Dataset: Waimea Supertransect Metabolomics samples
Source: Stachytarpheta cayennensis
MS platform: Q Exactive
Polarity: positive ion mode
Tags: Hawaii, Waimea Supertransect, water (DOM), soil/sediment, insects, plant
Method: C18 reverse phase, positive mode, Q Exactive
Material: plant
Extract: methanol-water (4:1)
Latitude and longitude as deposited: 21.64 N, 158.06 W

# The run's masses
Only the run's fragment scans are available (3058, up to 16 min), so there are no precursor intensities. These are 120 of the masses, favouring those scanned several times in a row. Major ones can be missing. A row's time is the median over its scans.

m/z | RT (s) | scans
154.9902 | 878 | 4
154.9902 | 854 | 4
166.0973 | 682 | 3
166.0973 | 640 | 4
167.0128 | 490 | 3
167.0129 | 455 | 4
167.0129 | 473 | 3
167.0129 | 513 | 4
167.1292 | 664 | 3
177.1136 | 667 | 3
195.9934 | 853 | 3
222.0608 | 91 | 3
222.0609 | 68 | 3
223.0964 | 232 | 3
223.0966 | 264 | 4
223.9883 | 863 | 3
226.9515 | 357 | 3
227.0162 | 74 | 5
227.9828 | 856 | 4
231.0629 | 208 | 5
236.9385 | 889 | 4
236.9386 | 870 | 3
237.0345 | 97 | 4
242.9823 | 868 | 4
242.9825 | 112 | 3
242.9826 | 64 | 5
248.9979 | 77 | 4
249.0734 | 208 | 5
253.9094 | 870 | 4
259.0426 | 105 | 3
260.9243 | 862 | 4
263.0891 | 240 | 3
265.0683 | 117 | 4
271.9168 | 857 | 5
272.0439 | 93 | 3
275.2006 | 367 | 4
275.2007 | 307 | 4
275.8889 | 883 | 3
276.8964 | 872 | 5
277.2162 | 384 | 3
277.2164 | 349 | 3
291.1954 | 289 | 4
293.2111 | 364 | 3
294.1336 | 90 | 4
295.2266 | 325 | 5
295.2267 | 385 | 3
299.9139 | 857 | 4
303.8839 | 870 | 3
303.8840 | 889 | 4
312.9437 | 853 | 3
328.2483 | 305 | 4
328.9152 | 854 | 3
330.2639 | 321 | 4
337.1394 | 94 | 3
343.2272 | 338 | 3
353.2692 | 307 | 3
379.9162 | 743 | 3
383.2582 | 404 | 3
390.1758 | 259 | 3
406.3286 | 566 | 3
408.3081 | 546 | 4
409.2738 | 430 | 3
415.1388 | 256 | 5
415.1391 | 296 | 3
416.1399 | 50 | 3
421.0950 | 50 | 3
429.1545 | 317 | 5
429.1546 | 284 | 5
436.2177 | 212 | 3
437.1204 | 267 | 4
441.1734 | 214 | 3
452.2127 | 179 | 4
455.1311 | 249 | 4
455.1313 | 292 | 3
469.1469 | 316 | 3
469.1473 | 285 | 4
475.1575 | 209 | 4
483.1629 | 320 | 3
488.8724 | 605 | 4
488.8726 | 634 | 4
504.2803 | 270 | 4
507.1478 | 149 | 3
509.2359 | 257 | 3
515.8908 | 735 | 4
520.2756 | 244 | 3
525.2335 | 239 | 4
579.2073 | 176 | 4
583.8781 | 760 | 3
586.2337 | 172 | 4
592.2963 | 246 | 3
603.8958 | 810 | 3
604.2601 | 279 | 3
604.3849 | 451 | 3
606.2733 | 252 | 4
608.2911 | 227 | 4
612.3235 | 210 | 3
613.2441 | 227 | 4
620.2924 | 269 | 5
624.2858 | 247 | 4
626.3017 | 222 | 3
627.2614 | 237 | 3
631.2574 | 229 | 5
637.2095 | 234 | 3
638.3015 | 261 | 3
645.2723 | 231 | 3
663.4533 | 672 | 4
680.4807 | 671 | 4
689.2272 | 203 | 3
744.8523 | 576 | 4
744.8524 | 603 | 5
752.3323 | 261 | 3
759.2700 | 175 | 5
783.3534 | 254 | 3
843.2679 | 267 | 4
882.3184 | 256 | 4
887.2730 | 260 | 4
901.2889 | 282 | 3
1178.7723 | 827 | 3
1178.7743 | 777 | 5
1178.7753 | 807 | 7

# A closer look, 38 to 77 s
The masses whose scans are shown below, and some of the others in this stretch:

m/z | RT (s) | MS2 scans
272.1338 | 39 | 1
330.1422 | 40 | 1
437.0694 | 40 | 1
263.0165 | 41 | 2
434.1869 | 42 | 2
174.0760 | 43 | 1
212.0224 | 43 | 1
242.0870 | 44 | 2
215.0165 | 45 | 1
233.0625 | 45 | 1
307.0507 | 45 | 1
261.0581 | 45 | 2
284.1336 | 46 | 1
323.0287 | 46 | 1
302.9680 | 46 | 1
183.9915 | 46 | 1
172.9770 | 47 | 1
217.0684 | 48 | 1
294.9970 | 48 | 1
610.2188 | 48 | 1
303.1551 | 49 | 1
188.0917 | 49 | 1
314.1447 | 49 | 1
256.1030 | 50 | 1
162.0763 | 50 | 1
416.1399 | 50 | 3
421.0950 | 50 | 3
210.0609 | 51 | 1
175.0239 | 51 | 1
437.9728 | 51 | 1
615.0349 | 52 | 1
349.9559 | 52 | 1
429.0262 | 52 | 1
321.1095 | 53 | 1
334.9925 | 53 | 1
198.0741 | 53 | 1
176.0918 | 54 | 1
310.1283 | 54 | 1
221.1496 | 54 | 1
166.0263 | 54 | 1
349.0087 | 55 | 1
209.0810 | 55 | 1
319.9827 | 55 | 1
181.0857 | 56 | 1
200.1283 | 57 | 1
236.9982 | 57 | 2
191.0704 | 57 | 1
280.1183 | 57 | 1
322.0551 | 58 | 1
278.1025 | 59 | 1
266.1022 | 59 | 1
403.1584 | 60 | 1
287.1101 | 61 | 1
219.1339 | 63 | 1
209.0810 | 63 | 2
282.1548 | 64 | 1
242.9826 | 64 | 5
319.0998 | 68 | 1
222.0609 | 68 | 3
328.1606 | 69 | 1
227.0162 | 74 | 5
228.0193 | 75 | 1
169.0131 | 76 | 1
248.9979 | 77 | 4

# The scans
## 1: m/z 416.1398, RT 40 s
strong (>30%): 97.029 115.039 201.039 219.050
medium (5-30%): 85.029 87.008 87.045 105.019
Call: C14H26NO13+; most likely C14H22O13 as [M+NH4]+. No structure assigned. Estimated probability 0.96. Likely class: Organooxygen compounds.
Fragment ions:
  85.029: C4H5O2+
  87.008: C3H3O3+
  87.045: C4H7O2+
  97.029: C5H5O2+
  105.019: C3H5O4+
  115.039: C5H7O3+
  201.039: C8H9O6+
  219.050: C8H11O7+

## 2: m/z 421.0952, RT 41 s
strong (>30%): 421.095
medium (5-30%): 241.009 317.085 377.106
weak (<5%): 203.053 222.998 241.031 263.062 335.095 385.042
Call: Comes out with scan 1, and together they fit one molecule, C14H22O13, as [M+NH4]+ there and [M+Na]+ here. That would make the ion C14H22NaO13+.
Fragment ions:
  203.053: C6H12NaO6+
  263.062: C6H15O11+
  317.085: C11H18NaO9+
  335.095: C11H20NaO10+ (loss of C3H2O3)
  377.106: C13H22NaO11+ (loss of CO2)
  421.095: C14H22NaO13+ precursor

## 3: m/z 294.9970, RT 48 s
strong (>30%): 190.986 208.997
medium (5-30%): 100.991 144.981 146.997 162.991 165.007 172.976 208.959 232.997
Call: Precursor loses C3H2O3 to 208.997.

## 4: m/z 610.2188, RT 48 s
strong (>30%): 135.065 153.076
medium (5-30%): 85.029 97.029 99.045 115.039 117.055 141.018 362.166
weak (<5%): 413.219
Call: Formula candidates: C21H40NO19+ 0.85; C34H32N3O8+ 0.11. Under C21H40NO19+: assigned product ions: 362.166 C12H28NO11+, 153.076 C5H13O5+, 141.018 C6H5O4+, 135.065 C5H11O4+, 117.055 C5H9O3+, 115.039 C5H7O3+, 99.045 C5H7O2+, 97.029 C5H5O2+, 85.029 C4H5O2+.

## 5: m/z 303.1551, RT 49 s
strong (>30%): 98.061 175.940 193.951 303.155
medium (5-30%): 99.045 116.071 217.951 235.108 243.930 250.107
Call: Composition C13H23N2O6+; not identified further. This scan alone may not settle the call.

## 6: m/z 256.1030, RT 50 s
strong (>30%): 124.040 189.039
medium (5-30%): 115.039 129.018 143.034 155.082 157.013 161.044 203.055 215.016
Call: Composition C8H18NO8+; not identified further. Estimated probability 1.00.
Fragment ions:
  115.039: C5H7O3+
  129.018: C5H5O4+
  143.034: C6H7O4+
  157.013: C6H5O5+
  161.044: C6H9O5+
  189.039: C7H9O6+
  203.055: C8H11O6+ (loss of 2 H2O + NH3)

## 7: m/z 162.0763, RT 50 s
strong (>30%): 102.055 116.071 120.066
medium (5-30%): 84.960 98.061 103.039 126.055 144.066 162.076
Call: C6H12NO4+; most likely C6H11NO4 as [M+H]+. No structure assigned. Estimated probability 0.93.
Fragment ions:
  98.061: C5H8NO+ (loss of CH2O2 + H2O)
  102.055: C4H8NO2+ (loss of C2H4O2)
  103.039: C4H7O3+ (loss of C2H5NO)
  116.071: C5H10NO2+ (loss of CH2O2)
  120.066: C4H10NO3+ (loss of C2H2O)
  126.055: C6H8NO2+ (loss of 2 H2O)
  144.066: C6H10NO3+ (loss of H2O)
  162.076: C6H12NO4+ precursor

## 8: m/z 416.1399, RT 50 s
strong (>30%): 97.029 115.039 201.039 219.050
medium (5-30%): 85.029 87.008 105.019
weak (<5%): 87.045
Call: C14H26NO13+; most likely C14H22O13 as [M+NH4]+. No structure assigned. Estimated probability 0.96. Likely class: Organooxygen compounds.
Fragment ions:
  85.029: C4H5O2+
  87.008: C3H3O3+
  87.045: C4H7O2+
  97.029: C5H5O2+
  105.019: C3H5O4+
  115.039: C5H7O3+
  201.039: C8H9O6+
  219.050: C8H11O7+

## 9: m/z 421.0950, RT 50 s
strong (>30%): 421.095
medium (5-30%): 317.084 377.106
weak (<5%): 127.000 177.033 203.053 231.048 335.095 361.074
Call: Elutes with scan 1, and together they fit one molecule, C14H22O13, as [M+NH4]+ there and [M+Na]+ here. That would make the ion C14H22NaO13+.
Fragment ions:
  127.000: C3H4NaO4+
  203.053: C6H12NaO6+
  231.048: C7H12NaO7+
  317.084: C11H18NaO9+
  335.095: C11H20NaO10+ (loss of C3H2O3)
  361.074: C12H18NaO11+ (loss of C2H4O2)
  377.106: C13H22NaO11+ (loss of CO2)
  421.095: C14H22NaO13+ precursor

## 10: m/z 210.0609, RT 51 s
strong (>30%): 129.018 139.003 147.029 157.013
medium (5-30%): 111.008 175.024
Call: C6H8O7, seen as [M+NH4]+. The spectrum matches Citric acid, O=C(O)CC(O)(CC(=O)O)C(=O)O (MSI level 2). Class: Organic acids and derivatives > Carboxylic acids and derivatives.
Fragment ions:
  111.008: C5H3O3+
  129.018: C5H5O4+
  147.029: C5H7O5+ (loss of CH5NO2)
  157.013: C6H5O5+ (loss of 2 H2O + NH3)
  175.024: C6H7O6+ (loss of H2O + NH3)

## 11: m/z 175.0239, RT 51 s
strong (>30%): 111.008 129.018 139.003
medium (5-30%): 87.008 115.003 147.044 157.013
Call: Appears at about the same time as scan 10, and together they fit one molecule, C6H8O7, as [M+NH4]+ there and [M+H-H2O]+ here. That would make the ion C6H7O6+.
Fragment ions:
  87.008: C3H3O3+ (loss of C3H4O3)
  111.008: C5H3O3+ (loss of CH2O2 + H2O)
  115.003: C4H3O4+ (loss of C2H4O2)
  129.018: C5H5O4+ (loss of CH2O2)
  157.013: C6H5O5+ (loss of H2O)

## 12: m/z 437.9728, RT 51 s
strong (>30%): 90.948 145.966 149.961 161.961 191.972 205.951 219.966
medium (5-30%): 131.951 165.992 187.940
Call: Reads as inorganic or metal-containing ion. Estimated probability 0.80.

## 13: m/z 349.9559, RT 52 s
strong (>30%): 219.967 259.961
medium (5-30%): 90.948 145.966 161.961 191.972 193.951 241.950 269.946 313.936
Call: Reads as inorganic or metal-containing ion. Estimated probability 0.80.

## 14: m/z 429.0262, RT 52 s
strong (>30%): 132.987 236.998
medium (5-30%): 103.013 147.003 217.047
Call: Formula candidates: C14H14N4O8PS+ 0.09.

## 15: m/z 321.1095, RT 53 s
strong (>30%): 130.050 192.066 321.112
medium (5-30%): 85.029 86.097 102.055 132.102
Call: Small ions: 130.050 C5H8NO3+, 102.055 C4H8NO2+, 86.097 C5H12N+, 85.029 C4H5O2+.

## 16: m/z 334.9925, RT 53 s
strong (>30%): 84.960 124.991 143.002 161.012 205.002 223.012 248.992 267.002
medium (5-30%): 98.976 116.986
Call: Likely calcium adduct ion: CaC9H11O11+. Estimated probability 0.74.

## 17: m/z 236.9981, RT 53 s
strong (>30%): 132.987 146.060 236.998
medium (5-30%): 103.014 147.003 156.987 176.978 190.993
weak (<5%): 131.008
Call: Reads as inorganic or metal-containing ion. This scan alone may not settle the call. Estimated probability 0.78.

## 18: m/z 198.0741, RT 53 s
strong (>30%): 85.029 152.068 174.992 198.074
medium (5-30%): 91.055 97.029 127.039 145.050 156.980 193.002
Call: Precursor loses CH2O2 to 152.068. Small ions: 85.029 C4H5O2+.

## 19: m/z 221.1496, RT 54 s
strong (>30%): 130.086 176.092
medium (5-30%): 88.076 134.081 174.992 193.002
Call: C9H21N2O4+; most likely C9H17NO4 as [M+NH4]+. No structure assigned. Estimated probability 0.85. Likely class: Carboxylic acids and derivatives.
Fragment ions:
  88.076: C4H10NO+
  130.086: C6H12NO2+ (loss of C3H9NO2)
  134.081: C5H12NO3+ (loss of C4H9NO)
  176.092: C7H14NO4+ (loss of C2H7N)

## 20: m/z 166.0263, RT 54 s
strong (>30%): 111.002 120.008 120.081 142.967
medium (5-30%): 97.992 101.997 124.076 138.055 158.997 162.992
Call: No confident match or formula.

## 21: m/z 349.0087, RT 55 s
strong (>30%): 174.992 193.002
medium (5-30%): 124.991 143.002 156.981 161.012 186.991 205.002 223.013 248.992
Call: Reads as metal adduct ion. Estimated probability 0.57.

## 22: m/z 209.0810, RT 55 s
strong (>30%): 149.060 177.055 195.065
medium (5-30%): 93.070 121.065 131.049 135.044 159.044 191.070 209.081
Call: Composition C11H13O4+; not identified further. May be an in-source fragment. Estimated probability 1.00.
Fragment ions:
  93.070: C7H9+
  121.065: C8H9O+ (loss of C3H4O3)
  131.049: C9H7O+ (loss of C2H6O3)
  135.044: C8H7O2+ (loss of C3H6O2)
  149.060: C9H9O2+ (loss of C2H4O2)
  159.044: C10H7O2+
  177.055: C10H9O3+ (loss of CH4O)
  191.070: C11H11O3+ (loss of H2O)
  195.065: C10H11O4+ (loss of CH2)
  209.081: C11H13O4+ precursor

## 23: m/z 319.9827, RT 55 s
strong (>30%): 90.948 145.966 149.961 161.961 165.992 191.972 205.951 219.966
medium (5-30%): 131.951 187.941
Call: Reads as inorganic or metal-containing ion. Estimated probability 0.80.

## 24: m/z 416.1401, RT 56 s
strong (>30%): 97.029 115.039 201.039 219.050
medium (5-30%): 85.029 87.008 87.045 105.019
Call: C14H26NO13+; most likely C14H22O13 as [M+NH4]+. No structure assigned. Estimated probability 0.96. Likely class: Organooxygen compounds.
Fragment ions:
  85.029: C4H5O2+
  87.008: C3H3O3+
  87.045: C4H7O2+
  97.029: C5H5O2+
  105.019: C3H5O4+
  115.039: C5H7O3+
  201.039: C8H9O6+
  219.050: C8H11O7+

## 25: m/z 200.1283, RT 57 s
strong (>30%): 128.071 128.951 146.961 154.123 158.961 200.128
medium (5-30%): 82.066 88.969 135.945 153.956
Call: Tentative composition C10H18NO3+. This ion alone may not settle the call.

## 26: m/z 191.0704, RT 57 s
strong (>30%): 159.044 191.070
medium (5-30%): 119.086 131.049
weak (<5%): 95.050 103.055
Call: Level 3: related to the [M+H-H2O]+ ion of Sinapyl alcohol, COc1cc(C=CCO)cc(OC)c1O, with -H2 (-2.0157 Da). Ion formula C11H11O3+. The scaffold is a hypothesis.
Fragment ions:
  95.050: C6H7O+ (loss of C5H4O2)
  103.055: C8H7+ (loss of C3H4O3)
  119.086: C9H11+ (loss of C2O3)
  131.049: C9H7O+ (loss of C2H4O2)
  159.044: C10H7O2+ (loss of CH4O)
  191.070: C11H11O3+ precursor

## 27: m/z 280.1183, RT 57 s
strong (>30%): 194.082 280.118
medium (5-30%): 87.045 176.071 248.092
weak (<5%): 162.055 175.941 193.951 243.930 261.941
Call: Composition C14H18NO5+; not identified further. Estimated probability 0.99.
Fragment ions:
  87.045: C4H7O2+
  162.055: C9H8NO2+
  176.071: C10H10NO2+
  194.082: C10H12NO3+ (loss of C4H6O2)
  248.092: C13H14NO4+ (loss of CH4O)
  280.118: C14H18NO5+ precursor

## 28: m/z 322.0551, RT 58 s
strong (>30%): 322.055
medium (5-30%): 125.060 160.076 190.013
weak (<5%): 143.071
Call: Tentative composition C10H13KN5O5+. This ion alone may not settle the call. Estimated probability 0.57.
Fragment ions:
  125.060: C7H9O2+
  143.071: C7H11O3+
  190.013: C5H5KN5O+
  322.055: C10H13KN5O5+ precursor

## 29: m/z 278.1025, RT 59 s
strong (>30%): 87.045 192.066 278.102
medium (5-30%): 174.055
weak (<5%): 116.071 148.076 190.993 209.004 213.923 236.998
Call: Composition C14H16NO5+; not identified further. Estimated probability 0.99.
Fragment ions:
  87.045: C4H7O2+
  116.071: C5H10NO2+
  148.076: C9H10NO+
  174.055: C10H8NO2+
  192.066: C10H10NO3+ (loss of C4H6O2)
  278.102: C14H16NO5+ precursor

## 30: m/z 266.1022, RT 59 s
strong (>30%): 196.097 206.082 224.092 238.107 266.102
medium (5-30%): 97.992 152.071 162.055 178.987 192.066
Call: Composition C13H16NO5+; not identified further. Estimated probability 0.99.
Fragment ions:
  152.071: C8H10NO2+
  162.055: C9H8NO2+
  192.066: C10H10NO3+ (loss of C3H6O2)
  196.097: C10H14NO3+ (loss of C3H2O2)
  206.082: C11H12NO3+ (loss of C2H4O2)
  224.092: C11H14NO4+ (loss of C2H2O)
  238.107: C12H16NO4+ (loss of CO)
  266.102: C13H16NO5+ precursor

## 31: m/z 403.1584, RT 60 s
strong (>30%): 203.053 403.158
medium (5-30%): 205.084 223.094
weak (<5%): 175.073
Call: C16H28NaO10+; most likely C16H28O10 as [M+Na]+. No structure assigned. Estimated probability 0.99.
Fragment ions:
  175.073: C9H12NaO2+
  203.053: C6H12NaO6+
  205.084: C10H14NaO3+
  223.094: C10H16NaO4+
  403.158: C16H28NaO10+ precursor

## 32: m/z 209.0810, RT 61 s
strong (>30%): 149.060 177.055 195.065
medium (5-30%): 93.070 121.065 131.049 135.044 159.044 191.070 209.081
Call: Composition C11H13O4+; not identified further. May be an in-source fragment. Estimated probability 1.00.
Fragment ions:
  93.070: C7H9+
  121.065: C8H9O+ (loss of C3H4O3)
  131.049: C9H7O+ (loss of C2H6O3)
  135.044: C8H7O2+ (loss of C3H6O2)
  149.060: C9H9O2+ (loss of C2H4O2)
  159.044: C10H7O2+
  177.055: C10H9O3+ (loss of CH4O)
  191.070: C11H11O3+ (loss of H2O)
  195.065: C10H11O4+ (loss of CH2)
  209.081: C11H13O4+ precursor

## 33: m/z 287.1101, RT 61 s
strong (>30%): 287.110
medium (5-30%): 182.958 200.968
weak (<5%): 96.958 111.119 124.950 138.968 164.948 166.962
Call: Composition C11H20NaO7+; not identified further. This ion alone may not settle the call.

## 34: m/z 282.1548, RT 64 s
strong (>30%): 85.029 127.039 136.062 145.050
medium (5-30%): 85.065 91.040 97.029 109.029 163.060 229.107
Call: C11H24NO7+; most likely C11H20O7 as [M+NH4]+. No structure assigned. Estimated probability 0.95.
Fragment ions:
  85.029: C4H5O2+
  85.065: C5H9O+
  91.040: C3H7O3+
  97.029: C5H5O2+
  109.029: C6H5O2+
  127.039: C6H7O3+
  145.050: C6H9O4+
  163.060: C6H11O5+
  229.107: C11H17O5+ (loss of 2 H2O + NH3)

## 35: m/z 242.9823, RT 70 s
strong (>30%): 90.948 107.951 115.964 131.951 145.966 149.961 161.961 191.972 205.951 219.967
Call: Reads as inorganic or metal-containing ion. Estimated probability 0.80.

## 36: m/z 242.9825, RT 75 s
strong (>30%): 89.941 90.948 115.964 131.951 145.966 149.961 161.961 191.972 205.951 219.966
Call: Reads as inorganic or metal-containing ion. Estimated probability 0.80.

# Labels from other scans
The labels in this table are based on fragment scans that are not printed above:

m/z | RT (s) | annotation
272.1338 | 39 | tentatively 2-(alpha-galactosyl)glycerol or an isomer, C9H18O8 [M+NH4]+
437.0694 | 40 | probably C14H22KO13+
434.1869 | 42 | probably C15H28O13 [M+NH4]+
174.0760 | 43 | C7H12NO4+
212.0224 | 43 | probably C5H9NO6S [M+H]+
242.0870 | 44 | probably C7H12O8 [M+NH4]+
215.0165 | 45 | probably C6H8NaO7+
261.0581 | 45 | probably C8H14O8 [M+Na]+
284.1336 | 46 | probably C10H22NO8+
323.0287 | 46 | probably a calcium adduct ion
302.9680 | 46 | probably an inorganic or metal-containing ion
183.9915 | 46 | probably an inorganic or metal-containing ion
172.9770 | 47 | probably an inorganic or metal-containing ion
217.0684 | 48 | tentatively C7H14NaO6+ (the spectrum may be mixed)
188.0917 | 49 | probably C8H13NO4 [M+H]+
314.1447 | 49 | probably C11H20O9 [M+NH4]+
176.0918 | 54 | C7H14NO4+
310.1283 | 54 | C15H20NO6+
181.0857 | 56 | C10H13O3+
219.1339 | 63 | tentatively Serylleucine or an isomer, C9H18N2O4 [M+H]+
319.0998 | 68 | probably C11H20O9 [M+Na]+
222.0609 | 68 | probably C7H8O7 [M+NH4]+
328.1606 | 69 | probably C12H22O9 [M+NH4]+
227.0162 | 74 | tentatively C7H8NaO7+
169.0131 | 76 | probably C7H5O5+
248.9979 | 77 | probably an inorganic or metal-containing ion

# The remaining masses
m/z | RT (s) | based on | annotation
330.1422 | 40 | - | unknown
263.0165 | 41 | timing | probably [M+K]+ of the molecule that gives 242.0870 (C7H12O8)
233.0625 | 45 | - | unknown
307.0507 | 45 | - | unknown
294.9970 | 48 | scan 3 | unknown
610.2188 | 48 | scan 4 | unknown
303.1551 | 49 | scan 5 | probably C13H23N2O6+
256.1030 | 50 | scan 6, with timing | probably [M+NH4]+ of the molecule that gives 261.0581 (C8H14O8)
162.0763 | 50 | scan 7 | probably C6H11NO4 [M+H]+
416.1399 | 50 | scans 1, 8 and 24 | probably C14H22O13 [M+NH4]+
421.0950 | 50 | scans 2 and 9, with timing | probably [M+Na]+ of the molecule that gives 416.1399 (C14H22O13)
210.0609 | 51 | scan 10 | putatively Citric acid, C6H8O7 [M+NH4]+
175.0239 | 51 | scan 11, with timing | probably [M+H-H2O]+ of the molecule that gives 210.0609 (putatively Citric acid)
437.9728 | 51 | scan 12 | probably an inorganic or metal-containing ion
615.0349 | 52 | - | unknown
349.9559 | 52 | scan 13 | probably an inorganic or metal-containing ion
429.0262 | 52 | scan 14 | unknown
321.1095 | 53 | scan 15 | unknown
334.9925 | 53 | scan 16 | probably a calcium adduct ion
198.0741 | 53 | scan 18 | unknown
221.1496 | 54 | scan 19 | probably C9H17NO4 [M+NH4]+
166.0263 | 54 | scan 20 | unknown
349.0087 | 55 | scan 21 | probably a metal adduct ion
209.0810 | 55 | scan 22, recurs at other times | C11H13O4+ (perhaps background, or a peak's tail)
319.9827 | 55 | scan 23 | probably an inorganic or metal-containing ion
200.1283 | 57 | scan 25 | tentatively C10H18NO3+
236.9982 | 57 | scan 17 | probably an inorganic or metal-containing ion
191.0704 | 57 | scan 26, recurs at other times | C11H11O3+ (perhaps background, or a peak's tail)
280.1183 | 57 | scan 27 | C14H18NO5+
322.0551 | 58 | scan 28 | tentatively C10H13KN5O5+
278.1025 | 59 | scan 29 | C14H16NO5+
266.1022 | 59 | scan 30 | C13H16NO5+
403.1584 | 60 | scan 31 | probably C16H28O10 [M+Na]+
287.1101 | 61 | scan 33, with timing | probably [M+Na]+ of the molecule that gives 282.1548 (C11H20O7)
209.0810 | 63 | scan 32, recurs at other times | C11H13O4+ (perhaps background, or a peak's tail)
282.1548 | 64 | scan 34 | probably C11H20O7 [M+NH4]+
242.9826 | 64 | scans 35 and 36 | probably an inorganic or metal-containing ion
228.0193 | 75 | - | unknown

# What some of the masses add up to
- At 44 s, 2 masses probably come from one molecule, C7H12O8: 242.0870 [M+NH4]+ and 263.0165 [M+K]+.
- At 45 s, 2 masses probably come from one molecule, C8H14O8: 261.0581 [M+Na]+ and 256.1030 [M+NH4]+.
- At 50 s, 2 masses probably come from one molecule, C14H22O13: 416.1399 [M+NH4]+ and 421.0950 [M+Na]+.
- At 51 s, 2 masses probably come from one molecule, putatively Citric acid (C6H8O7): 210.0609 [M+NH4]+ and 175.0239 [M+H-H2O]+.
- At 64 s, 2 masses probably come from one molecule, C11H20O7: 282.1548 [M+NH4]+ and 287.1101 [M+Na]+.